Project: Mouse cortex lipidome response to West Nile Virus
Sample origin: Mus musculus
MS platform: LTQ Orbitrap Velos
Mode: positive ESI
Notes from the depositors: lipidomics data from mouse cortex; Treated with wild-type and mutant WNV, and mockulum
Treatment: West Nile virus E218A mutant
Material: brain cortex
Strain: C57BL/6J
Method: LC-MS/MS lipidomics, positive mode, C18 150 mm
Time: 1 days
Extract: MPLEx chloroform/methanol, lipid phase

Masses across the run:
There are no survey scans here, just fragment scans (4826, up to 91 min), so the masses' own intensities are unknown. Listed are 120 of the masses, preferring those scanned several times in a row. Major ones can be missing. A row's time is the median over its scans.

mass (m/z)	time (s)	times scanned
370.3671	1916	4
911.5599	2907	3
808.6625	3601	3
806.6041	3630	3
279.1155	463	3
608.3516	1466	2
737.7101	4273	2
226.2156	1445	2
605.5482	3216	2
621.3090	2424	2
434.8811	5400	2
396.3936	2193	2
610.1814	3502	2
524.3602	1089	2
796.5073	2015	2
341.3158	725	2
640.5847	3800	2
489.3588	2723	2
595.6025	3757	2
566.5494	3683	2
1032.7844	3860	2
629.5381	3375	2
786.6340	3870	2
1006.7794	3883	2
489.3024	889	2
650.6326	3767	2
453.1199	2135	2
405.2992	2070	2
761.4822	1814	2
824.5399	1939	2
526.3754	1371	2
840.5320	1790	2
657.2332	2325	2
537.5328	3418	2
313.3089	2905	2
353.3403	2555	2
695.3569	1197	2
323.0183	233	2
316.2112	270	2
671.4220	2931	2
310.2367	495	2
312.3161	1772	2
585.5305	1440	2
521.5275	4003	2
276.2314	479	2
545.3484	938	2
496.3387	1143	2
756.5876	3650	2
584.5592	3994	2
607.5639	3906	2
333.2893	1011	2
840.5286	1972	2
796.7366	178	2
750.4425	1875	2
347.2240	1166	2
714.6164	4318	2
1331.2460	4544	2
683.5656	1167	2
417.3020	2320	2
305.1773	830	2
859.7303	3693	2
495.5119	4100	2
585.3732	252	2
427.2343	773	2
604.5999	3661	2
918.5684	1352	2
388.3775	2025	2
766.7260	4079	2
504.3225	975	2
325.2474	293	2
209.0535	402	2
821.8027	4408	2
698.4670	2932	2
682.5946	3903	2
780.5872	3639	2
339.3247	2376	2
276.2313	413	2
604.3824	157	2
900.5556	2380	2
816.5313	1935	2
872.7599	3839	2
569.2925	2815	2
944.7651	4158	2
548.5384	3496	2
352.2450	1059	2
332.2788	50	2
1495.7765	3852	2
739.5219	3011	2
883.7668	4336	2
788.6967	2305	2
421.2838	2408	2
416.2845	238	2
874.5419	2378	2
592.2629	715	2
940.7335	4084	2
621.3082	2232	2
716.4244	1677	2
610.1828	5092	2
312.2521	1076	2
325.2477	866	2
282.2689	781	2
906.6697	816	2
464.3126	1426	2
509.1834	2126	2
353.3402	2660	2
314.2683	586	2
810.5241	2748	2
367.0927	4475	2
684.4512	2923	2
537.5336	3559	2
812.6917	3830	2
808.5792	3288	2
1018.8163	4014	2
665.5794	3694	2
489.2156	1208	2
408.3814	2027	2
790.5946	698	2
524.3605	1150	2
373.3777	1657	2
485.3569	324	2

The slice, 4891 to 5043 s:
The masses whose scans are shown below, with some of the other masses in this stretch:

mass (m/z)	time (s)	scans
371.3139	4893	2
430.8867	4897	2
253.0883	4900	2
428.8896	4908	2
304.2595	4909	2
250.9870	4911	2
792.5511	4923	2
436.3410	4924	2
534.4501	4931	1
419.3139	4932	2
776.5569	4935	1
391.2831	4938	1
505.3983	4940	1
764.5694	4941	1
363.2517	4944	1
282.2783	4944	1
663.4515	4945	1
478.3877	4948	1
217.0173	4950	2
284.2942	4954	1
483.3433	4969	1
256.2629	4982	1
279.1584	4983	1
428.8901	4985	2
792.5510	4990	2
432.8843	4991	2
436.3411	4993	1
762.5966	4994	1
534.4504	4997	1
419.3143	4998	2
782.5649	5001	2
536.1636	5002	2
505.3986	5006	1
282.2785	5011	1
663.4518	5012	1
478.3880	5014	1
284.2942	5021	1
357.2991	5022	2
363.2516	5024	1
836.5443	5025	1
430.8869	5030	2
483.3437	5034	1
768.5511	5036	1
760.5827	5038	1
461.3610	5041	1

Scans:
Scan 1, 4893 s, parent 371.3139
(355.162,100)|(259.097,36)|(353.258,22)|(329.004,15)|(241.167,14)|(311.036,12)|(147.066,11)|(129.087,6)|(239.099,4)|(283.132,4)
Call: Ion formula C22H43O4+; adduct and structure open. This scan alone may not settle the call. Some main peaks are unassigned, so the spectrum may be mixed.

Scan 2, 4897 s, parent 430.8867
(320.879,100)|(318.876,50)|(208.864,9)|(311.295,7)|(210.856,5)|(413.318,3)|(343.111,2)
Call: Reads as inorganic or metal-containing ion. This scan alone may not settle the call. (p = 0.78)

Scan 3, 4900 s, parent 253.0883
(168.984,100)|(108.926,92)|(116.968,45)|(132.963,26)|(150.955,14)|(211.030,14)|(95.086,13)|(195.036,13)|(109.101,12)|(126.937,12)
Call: Fragments with one fitting formula: 109.101 C8H13+, 95.086 C7H11+. No formula scored well. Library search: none.

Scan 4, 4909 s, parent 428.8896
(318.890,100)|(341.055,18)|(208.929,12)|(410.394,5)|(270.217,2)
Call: Reads as inorganic or metal-containing ion. (p = 0.80)

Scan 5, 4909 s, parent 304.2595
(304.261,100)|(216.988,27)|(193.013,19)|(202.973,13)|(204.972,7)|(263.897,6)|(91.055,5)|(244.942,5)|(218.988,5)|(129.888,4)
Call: Ion formula C18H35NNaO+; adduct and structure open. Another ion of the same compound would help confirm this.

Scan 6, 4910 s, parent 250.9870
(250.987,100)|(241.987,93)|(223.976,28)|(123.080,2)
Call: Reads as inorganic or metal-containing ion. (p = 0.80)

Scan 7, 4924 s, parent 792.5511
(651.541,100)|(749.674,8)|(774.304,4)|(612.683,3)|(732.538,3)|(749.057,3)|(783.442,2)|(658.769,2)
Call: Ion formula C45H79NO8P+; adduct and structure open.

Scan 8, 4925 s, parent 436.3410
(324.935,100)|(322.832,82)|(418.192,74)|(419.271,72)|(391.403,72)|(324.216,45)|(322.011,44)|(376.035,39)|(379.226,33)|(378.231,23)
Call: Ion formula probably C26H46NO4+. Some main peaks are unassigned, so the spectrum may be mixed.

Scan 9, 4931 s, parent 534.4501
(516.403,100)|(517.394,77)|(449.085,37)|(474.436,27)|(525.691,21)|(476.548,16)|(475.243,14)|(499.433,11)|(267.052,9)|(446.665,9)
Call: Ion formula probably C33H60NO4+. Some main peaks are unassigned, so the spectrum may be mixed.

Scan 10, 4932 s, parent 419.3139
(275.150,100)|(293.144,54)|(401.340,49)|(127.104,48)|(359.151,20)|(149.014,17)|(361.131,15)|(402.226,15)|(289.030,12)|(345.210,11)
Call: Ion formula probably C26H43O4+. This scan alone may not settle the call. Some main peaks are unassigned, so the spectrum may be mixed.

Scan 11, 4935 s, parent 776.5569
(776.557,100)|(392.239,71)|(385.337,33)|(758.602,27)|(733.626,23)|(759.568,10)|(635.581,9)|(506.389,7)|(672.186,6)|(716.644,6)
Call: Ion formula probably C45H79NO7P+. This scan alone may not settle the call.

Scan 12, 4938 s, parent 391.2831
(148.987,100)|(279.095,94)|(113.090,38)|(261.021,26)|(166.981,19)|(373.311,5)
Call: Ion formula probably C24H39O4+. This scan alone may not settle the call. Some main peaks are unassigned, so the spectrum may be mixed.

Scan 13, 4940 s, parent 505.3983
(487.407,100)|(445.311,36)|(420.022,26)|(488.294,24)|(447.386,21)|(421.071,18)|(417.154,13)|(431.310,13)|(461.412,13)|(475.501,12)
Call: Ion formula probably C30H53N2O4+. This scan alone may not settle the call. Some main peaks are unassigned, so the spectrum may be mixed.

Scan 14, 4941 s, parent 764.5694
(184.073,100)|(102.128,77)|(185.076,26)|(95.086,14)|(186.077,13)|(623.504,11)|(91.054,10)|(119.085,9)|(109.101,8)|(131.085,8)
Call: Fragments with one fitting formula: 131.085 C10H11+, 119.085 C9H11+, 109.101 C8H13+, 102.128 C6H16N+, 95.086 C7H11+, 91.054 C7H7+. No formula scored well. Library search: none.

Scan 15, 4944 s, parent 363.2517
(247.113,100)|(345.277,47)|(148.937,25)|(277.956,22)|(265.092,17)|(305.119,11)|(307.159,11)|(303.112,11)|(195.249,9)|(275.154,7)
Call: Ion formula probably C22H35O4+. This scan alone may not settle the call. Some main peaks are unassigned, so the spectrum may be mixed.

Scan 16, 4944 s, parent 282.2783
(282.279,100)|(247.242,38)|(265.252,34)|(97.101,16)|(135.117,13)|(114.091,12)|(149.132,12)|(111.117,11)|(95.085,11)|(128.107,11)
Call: A weak lead: FA 18:1 amide, C18H35NO, [M+H]+. (p = 0.50).
Fragment ions:
m/z 95.085 C7H11+
m/z 97.101 C7H13+
m/z 111.117 C8H15+
m/z 114.091 C6H12NO+
m/z 128.107 C7H14NO+
m/z 135.117 C10H15+
m/z 149.132 C11H17+
m/z 247.242 C18H31+
m/z 265.252 C18H33O+
m/z 282.279 C18H36NO+ (precursor)

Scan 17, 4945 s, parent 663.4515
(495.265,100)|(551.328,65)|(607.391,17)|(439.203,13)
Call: [M+H]+ of C42H63O4P, probably Tris(2,4-di-tert-butylphenyl)phosphate, CC(C)(C)c1ccc(OP(=O)(Oc2ccc(C(C)(C)C)cc2C(C)(C)C)Oc2ccc(C(C)(C)C)cc2C(C)(C)C)c(C(C)(C)C)c1. (p = 0.80).
Fragment ions:
m/z 439.203 C26H32O4P+
m/z 495.265 C30H40O4P+
m/z 551.328 C34H48O4P+
m/z 607.391 C38H56O4P+
Chance of each structure for C42H63O4P [M+H]+:
Tris(2,4-di-tert-butylphenyl)phosphate, CC(C)(C)c1ccc(OP(=O)(Oc2ccc(C(C)(C)C)cc2C(C)(C)C)Oc2ccc(C(C)(C)C)cc2C(C)(C)C)c(C(C)(C)C)c1: 0.80
tris(3,5-ditert-butylphenyl) phosphate, CC(C)(C)c1cc(OP(=O)(Oc2cc(C(C)(C)C)cc(C(C)(C)C)c2)Oc2cc(C(C)(C)C)cc(C(C)(C)C)c2)cc(C(C)(C)C)c1: 0.04
none of these: 0.16

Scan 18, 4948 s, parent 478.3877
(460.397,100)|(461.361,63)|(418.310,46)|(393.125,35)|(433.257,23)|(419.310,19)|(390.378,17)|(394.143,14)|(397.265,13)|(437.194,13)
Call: Ion formula probably C29H52NO4+.

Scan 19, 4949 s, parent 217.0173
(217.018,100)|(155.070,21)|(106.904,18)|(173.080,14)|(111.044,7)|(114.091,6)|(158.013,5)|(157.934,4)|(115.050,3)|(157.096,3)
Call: Fragments with one fitting formula: 111.044 C6H7O2+. No formula scored well. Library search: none.

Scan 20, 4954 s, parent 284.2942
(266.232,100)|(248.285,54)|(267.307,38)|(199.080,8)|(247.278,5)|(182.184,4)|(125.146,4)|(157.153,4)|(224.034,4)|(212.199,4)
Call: Ion formula probably C18H38NO+.

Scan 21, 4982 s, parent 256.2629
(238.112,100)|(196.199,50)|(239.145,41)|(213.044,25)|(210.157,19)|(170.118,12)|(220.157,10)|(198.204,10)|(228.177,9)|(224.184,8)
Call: Ion formula probably C16H34NO+.

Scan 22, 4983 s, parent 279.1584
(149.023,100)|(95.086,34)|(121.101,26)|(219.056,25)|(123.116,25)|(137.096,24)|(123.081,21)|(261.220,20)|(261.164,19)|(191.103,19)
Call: C16H23O4+; most likely C16H22O4 as [M+H]+. No structure assigned. (p = 0.84). Likely class: Benzene and substituted derivatives.
Fragment ions:
m/z 95.086 C7H11+
m/z 121.101 C9H13+
m/z 123.081 C8H11O+
m/z 123.116 C9H15+
m/z 137.096 C9H13O+
m/z 149.023 C8H5O3+

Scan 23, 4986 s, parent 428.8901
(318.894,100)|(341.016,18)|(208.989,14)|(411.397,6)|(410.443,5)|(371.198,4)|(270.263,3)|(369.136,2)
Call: Ion formula C9H16Cl6O4P+; adduct and structure open. This scan alone may not settle the call. Some main peaks are unassigned, so the spectrum may be mixed.

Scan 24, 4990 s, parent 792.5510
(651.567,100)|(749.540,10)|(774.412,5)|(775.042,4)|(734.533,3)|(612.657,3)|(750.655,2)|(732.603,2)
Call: Ion formula probably C45H79NO8P+. This scan alone may not settle the call. (p = 0.70).
Fragment ions:
m/z 651.567 C44H75O3+

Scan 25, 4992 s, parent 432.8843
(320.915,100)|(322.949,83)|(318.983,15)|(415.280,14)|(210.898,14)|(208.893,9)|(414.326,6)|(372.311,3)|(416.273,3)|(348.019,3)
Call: Reads as inorganic or metal-containing ion. This scan alone may not settle the call. (p = 0.78)

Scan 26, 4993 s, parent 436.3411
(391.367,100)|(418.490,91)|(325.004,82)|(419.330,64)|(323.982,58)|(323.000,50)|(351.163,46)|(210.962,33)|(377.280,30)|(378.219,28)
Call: Ion formula probably C26H46NO4+. Some main peaks are unassigned, so the spectrum may be mixed.

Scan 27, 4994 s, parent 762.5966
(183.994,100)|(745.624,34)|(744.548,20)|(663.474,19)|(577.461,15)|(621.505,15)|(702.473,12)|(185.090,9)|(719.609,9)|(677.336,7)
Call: Ion formula probably C42H85NO8P+.

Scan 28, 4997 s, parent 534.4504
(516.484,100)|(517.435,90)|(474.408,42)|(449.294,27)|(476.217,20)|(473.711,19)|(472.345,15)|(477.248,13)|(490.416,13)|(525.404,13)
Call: Ion formula probably C33H60NO4+. This scan alone may not settle the call.

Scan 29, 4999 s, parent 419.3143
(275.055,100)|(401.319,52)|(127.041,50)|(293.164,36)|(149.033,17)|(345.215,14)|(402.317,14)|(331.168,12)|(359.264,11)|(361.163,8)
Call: Ion formula probably C26H43O4+. Some main peaks are unassigned, so the spectrum may be mixed.

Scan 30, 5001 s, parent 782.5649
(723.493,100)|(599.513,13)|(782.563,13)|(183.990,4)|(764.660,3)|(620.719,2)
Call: Ion formula probably C42H82NNaO8P+. (p = 0.70).
Fragment ions:
m/z 723.493 C39H73NaO8P+
m/z 782.563 C42H82NNaO8P+ (precursor)

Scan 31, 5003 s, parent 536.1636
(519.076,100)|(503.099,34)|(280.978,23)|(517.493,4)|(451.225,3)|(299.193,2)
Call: Reads as siloxane background ion. This scan alone may not settle the call. (p = 0.93)

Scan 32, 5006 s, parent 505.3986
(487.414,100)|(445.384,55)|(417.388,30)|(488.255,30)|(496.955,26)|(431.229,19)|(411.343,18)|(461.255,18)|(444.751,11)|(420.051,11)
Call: Ion formula probably C30H53N2O4+. This scan alone may not settle the call.

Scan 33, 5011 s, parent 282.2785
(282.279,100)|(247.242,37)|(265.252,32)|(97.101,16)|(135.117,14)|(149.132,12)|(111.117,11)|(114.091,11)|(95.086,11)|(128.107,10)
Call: A weak lead: FA 18:1 amide, C18H35NO, [M+H]+. (p = 0.53).
Fragment ions:
m/z 95.086 C7H11+
m/z 97.101 C7H13+
m/z 111.117 C8H15+
m/z 114.091 C6H12NO+
m/z 128.107 C7H14NO+
m/z 135.117 C10H15+
m/z 149.132 C11H17+
m/z 247.242 C18H31+
m/z 265.252 C18H33O+
m/z 282.279 C18H36NO+ (precursor)

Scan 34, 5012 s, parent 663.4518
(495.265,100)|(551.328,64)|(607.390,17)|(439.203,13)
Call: [M+H]+ of C42H63O4P, probably Tris(2,4-di-tert-butylphenyl)phosphate, CC(C)(C)c1ccc(OP(=O)(Oc2ccc(C(C)(C)C)cc2C(C)(C)C)Oc2ccc(C(C)(C)C)cc2C(C)(C)C)c(C(C)(C)C)c1. (p = 0.80). Likely class: Organic phosphoric acids and derivatives.
Fragment ions:
m/z 439.203 C26H32O4P+
m/z 495.265 C30H40O4P+
m/z 551.328 C34H48O4P+
m/z 607.390 C38H56O4P+
Chance of each structure for C42H63O4P [M+H]+:
Tris(2,4-di-tert-butylphenyl)phosphate, CC(C)(C)c1ccc(OP(=O)(Oc2ccc(C(C)(C)C)cc2C(C)(C)C)Oc2ccc(C(C)(C)C)cc2C(C)(C)C)c(C(C)(C)C)c1: 0.80
tris(3,5-ditert-butylphenyl) phosphate, CC(C)(C)c1cc(OP(=O)(Oc2cc(C(C)(C)C)cc(C(C)(C)C)c2)Oc2cc(C(C)(C)C)cc(C(C)(C)C)c2)cc(C(C)(C)C)c1: 0.04
none of these: 0.16

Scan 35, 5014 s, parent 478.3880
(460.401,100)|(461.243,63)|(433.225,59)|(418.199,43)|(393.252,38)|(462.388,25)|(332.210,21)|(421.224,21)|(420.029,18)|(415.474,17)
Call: Ion formula probably C29H52NO4+.

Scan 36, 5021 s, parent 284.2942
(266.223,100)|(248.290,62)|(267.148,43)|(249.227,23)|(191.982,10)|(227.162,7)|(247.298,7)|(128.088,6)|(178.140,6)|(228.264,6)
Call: Ion formula probably C18H38NO+.

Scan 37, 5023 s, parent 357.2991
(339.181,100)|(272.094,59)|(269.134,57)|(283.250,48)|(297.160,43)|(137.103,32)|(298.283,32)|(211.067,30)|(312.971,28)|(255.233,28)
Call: Ion formula probably C21H41O4+. This scan alone may not settle the call.

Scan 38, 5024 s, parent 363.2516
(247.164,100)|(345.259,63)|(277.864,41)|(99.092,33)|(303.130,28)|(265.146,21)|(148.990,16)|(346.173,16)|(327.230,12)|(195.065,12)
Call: Ion formula probably C22H35O4+. Some main peaks are unassigned, so the spectrum may be mixed.

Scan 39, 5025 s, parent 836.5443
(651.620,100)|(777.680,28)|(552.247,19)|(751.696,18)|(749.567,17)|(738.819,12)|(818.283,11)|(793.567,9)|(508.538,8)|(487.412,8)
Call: Ion formula probably C46H79NO10P+. This scan alone may not settle the call.

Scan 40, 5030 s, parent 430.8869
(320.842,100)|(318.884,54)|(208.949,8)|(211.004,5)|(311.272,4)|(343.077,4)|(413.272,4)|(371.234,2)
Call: Reads as inorganic or metal-containing ion. (p = 0.80)

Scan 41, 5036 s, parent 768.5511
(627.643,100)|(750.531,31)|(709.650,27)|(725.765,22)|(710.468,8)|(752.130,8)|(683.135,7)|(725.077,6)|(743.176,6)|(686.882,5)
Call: Ion formula probably C43H79NO8P+. This scan alone may not settle the call.

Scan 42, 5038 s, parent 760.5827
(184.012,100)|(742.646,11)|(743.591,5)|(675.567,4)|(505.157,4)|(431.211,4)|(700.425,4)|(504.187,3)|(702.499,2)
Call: Ion formula C42H83NO8P+; adduct and structure open. (p = 0.97).
Fragment ions:
m/z 675.567 C39H80O6P+

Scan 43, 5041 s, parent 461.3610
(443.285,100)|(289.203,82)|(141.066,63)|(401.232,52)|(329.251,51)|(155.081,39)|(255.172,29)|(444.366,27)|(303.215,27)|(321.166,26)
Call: Ion formula probably C29H49O4+. This scan alone may not settle the call. Some main peaks are unassigned, so the spectrum may be mixed.

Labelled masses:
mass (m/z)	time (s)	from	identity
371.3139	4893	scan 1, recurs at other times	probably C22H43O4+ (the spectrum may be mixed) (perhaps background, or a peak's tail)
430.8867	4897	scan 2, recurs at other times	probably an inorganic or metal-containing ion (perhaps background, or a peak's tail)
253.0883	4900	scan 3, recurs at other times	unassigned (perhaps background, or a peak's tail)
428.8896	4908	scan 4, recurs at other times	probably an inorganic or metal-containing ion (perhaps background, or a peak's tail)
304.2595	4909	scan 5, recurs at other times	probably C18H35NNaO+ (perhaps background, or a peak's tail)
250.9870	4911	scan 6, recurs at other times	probably an inorganic or metal-containing ion (perhaps background, or a peak's tail)
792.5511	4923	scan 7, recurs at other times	probably C45H79NO8P+ (perhaps background, or a peak's tail)
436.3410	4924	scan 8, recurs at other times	tentatively C26H46NO4+ (the spectrum may be mixed) (perhaps background, or a peak's tail)
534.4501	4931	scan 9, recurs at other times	tentatively C33H60NO4+ (the spectrum may be mixed) (perhaps background, or a peak's tail)
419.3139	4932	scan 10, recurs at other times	tentatively C26H43O4+ (the spectrum may be mixed) (perhaps background, or a peak's tail)
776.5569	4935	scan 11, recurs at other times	tentatively C45H79NO7P+ (perhaps background, or a peak's tail)
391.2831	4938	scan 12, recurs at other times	tentatively C24H39O4+ (the spectrum may be mixed) (perhaps background, or a peak's tail)
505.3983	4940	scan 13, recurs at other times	tentatively C30H53N2O4+ (the spectrum may be mixed) (perhaps background, or a peak's tail)
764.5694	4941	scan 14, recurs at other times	unassigned (perhaps background, or a peak's tail)
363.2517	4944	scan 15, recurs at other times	tentatively C22H35O4+ (the spectrum may be mixed) (perhaps background, or a peak's tail)
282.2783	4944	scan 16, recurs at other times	tentatively FA 18:1 amide, C18H35NO [M+H]+, usually a lab contaminant (perhaps background, or a peak's tail)
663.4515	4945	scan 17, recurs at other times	likely Tris(2,4-di-tert-butylphenyl)phosphate, C42H63O4P [M+H]+, usually a lab contaminant (perhaps background, or a peak's tail)
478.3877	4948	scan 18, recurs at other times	tentatively C29H52NO4+ (perhaps background, or a peak's tail)
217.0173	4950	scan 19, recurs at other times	unassigned (perhaps background, or a peak's tail)
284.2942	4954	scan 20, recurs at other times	tentatively C18H38NO+ (perhaps background, or a peak's tail)
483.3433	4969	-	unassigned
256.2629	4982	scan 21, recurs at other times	tentatively C16H34NO+ (perhaps background, or a peak's tail)
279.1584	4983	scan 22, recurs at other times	probably C16H22O4 [M+H]+ (perhaps background, or a peak's tail)
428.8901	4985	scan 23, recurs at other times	probably C9H16Cl6O4P+ (the spectrum may be mixed) (perhaps background, or a peak's tail)
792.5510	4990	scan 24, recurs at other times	tentatively C45H79NO8P+ (perhaps background, or a peak's tail)
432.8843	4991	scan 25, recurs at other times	probably an inorganic or metal-containing ion (perhaps background, or a peak's tail)
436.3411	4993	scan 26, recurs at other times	tentatively C26H46NO4+ (the spectrum may be mixed) (perhaps background, or a peak's tail)
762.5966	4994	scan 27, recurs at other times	tentatively C42H85NO8P+ (perhaps background, or a peak's tail)
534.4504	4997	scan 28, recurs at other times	tentatively C33H60NO4+ (perhaps background, or a peak's tail)
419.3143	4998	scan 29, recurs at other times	tentatively C26H43O4+ (the spectrum may be mixed) (perhaps background, or a peak's tail)
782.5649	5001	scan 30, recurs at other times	tentatively C42H82NNaO8P+ (perhaps background, or a peak's tail)
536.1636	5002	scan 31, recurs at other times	probably a siloxane background ion (perhaps background, or a peak's tail)
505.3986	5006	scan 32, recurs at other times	tentatively C30H53N2O4+ (perhaps background, or a peak's tail)
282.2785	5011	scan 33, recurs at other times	tentatively FA 18:1 amide, C18H35NO [M+H]+, usually a lab contaminant (perhaps background, or a peak's tail)
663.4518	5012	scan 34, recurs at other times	likely Tris(2,4-di-tert-butylphenyl)phosphate, C42H63O4P [M+H]+, usually a lab contaminant (perhaps background, or a peak's tail)
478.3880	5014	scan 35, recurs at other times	tentatively C29H52NO4+ (perhaps background, or a peak's tail)
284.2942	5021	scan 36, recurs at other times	tentatively C18H38NO+ (perhaps background, or a peak's tail)
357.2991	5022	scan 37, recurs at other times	tentatively C21H41O4+ (perhaps background, or a peak's tail)
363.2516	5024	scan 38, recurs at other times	tentatively C22H35O4+ (the spectrum may be mixed) (perhaps background, or a peak's tail)
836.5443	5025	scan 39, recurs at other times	tentatively C46H79NO10P+ (perhaps background, or a peak's tail)
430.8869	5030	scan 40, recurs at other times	probably an inorganic or metal-containing ion (perhaps background, or a peak's tail)
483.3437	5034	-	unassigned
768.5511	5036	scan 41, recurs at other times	tentatively C43H79NO8P+ (perhaps background, or a peak's tail)
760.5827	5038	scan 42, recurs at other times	C42H83NO8P+ (perhaps background, or a peak's tail)
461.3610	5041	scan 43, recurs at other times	tentatively C29H49O4+ (the spectrum may be mixed) (perhaps background, or a peak's tail)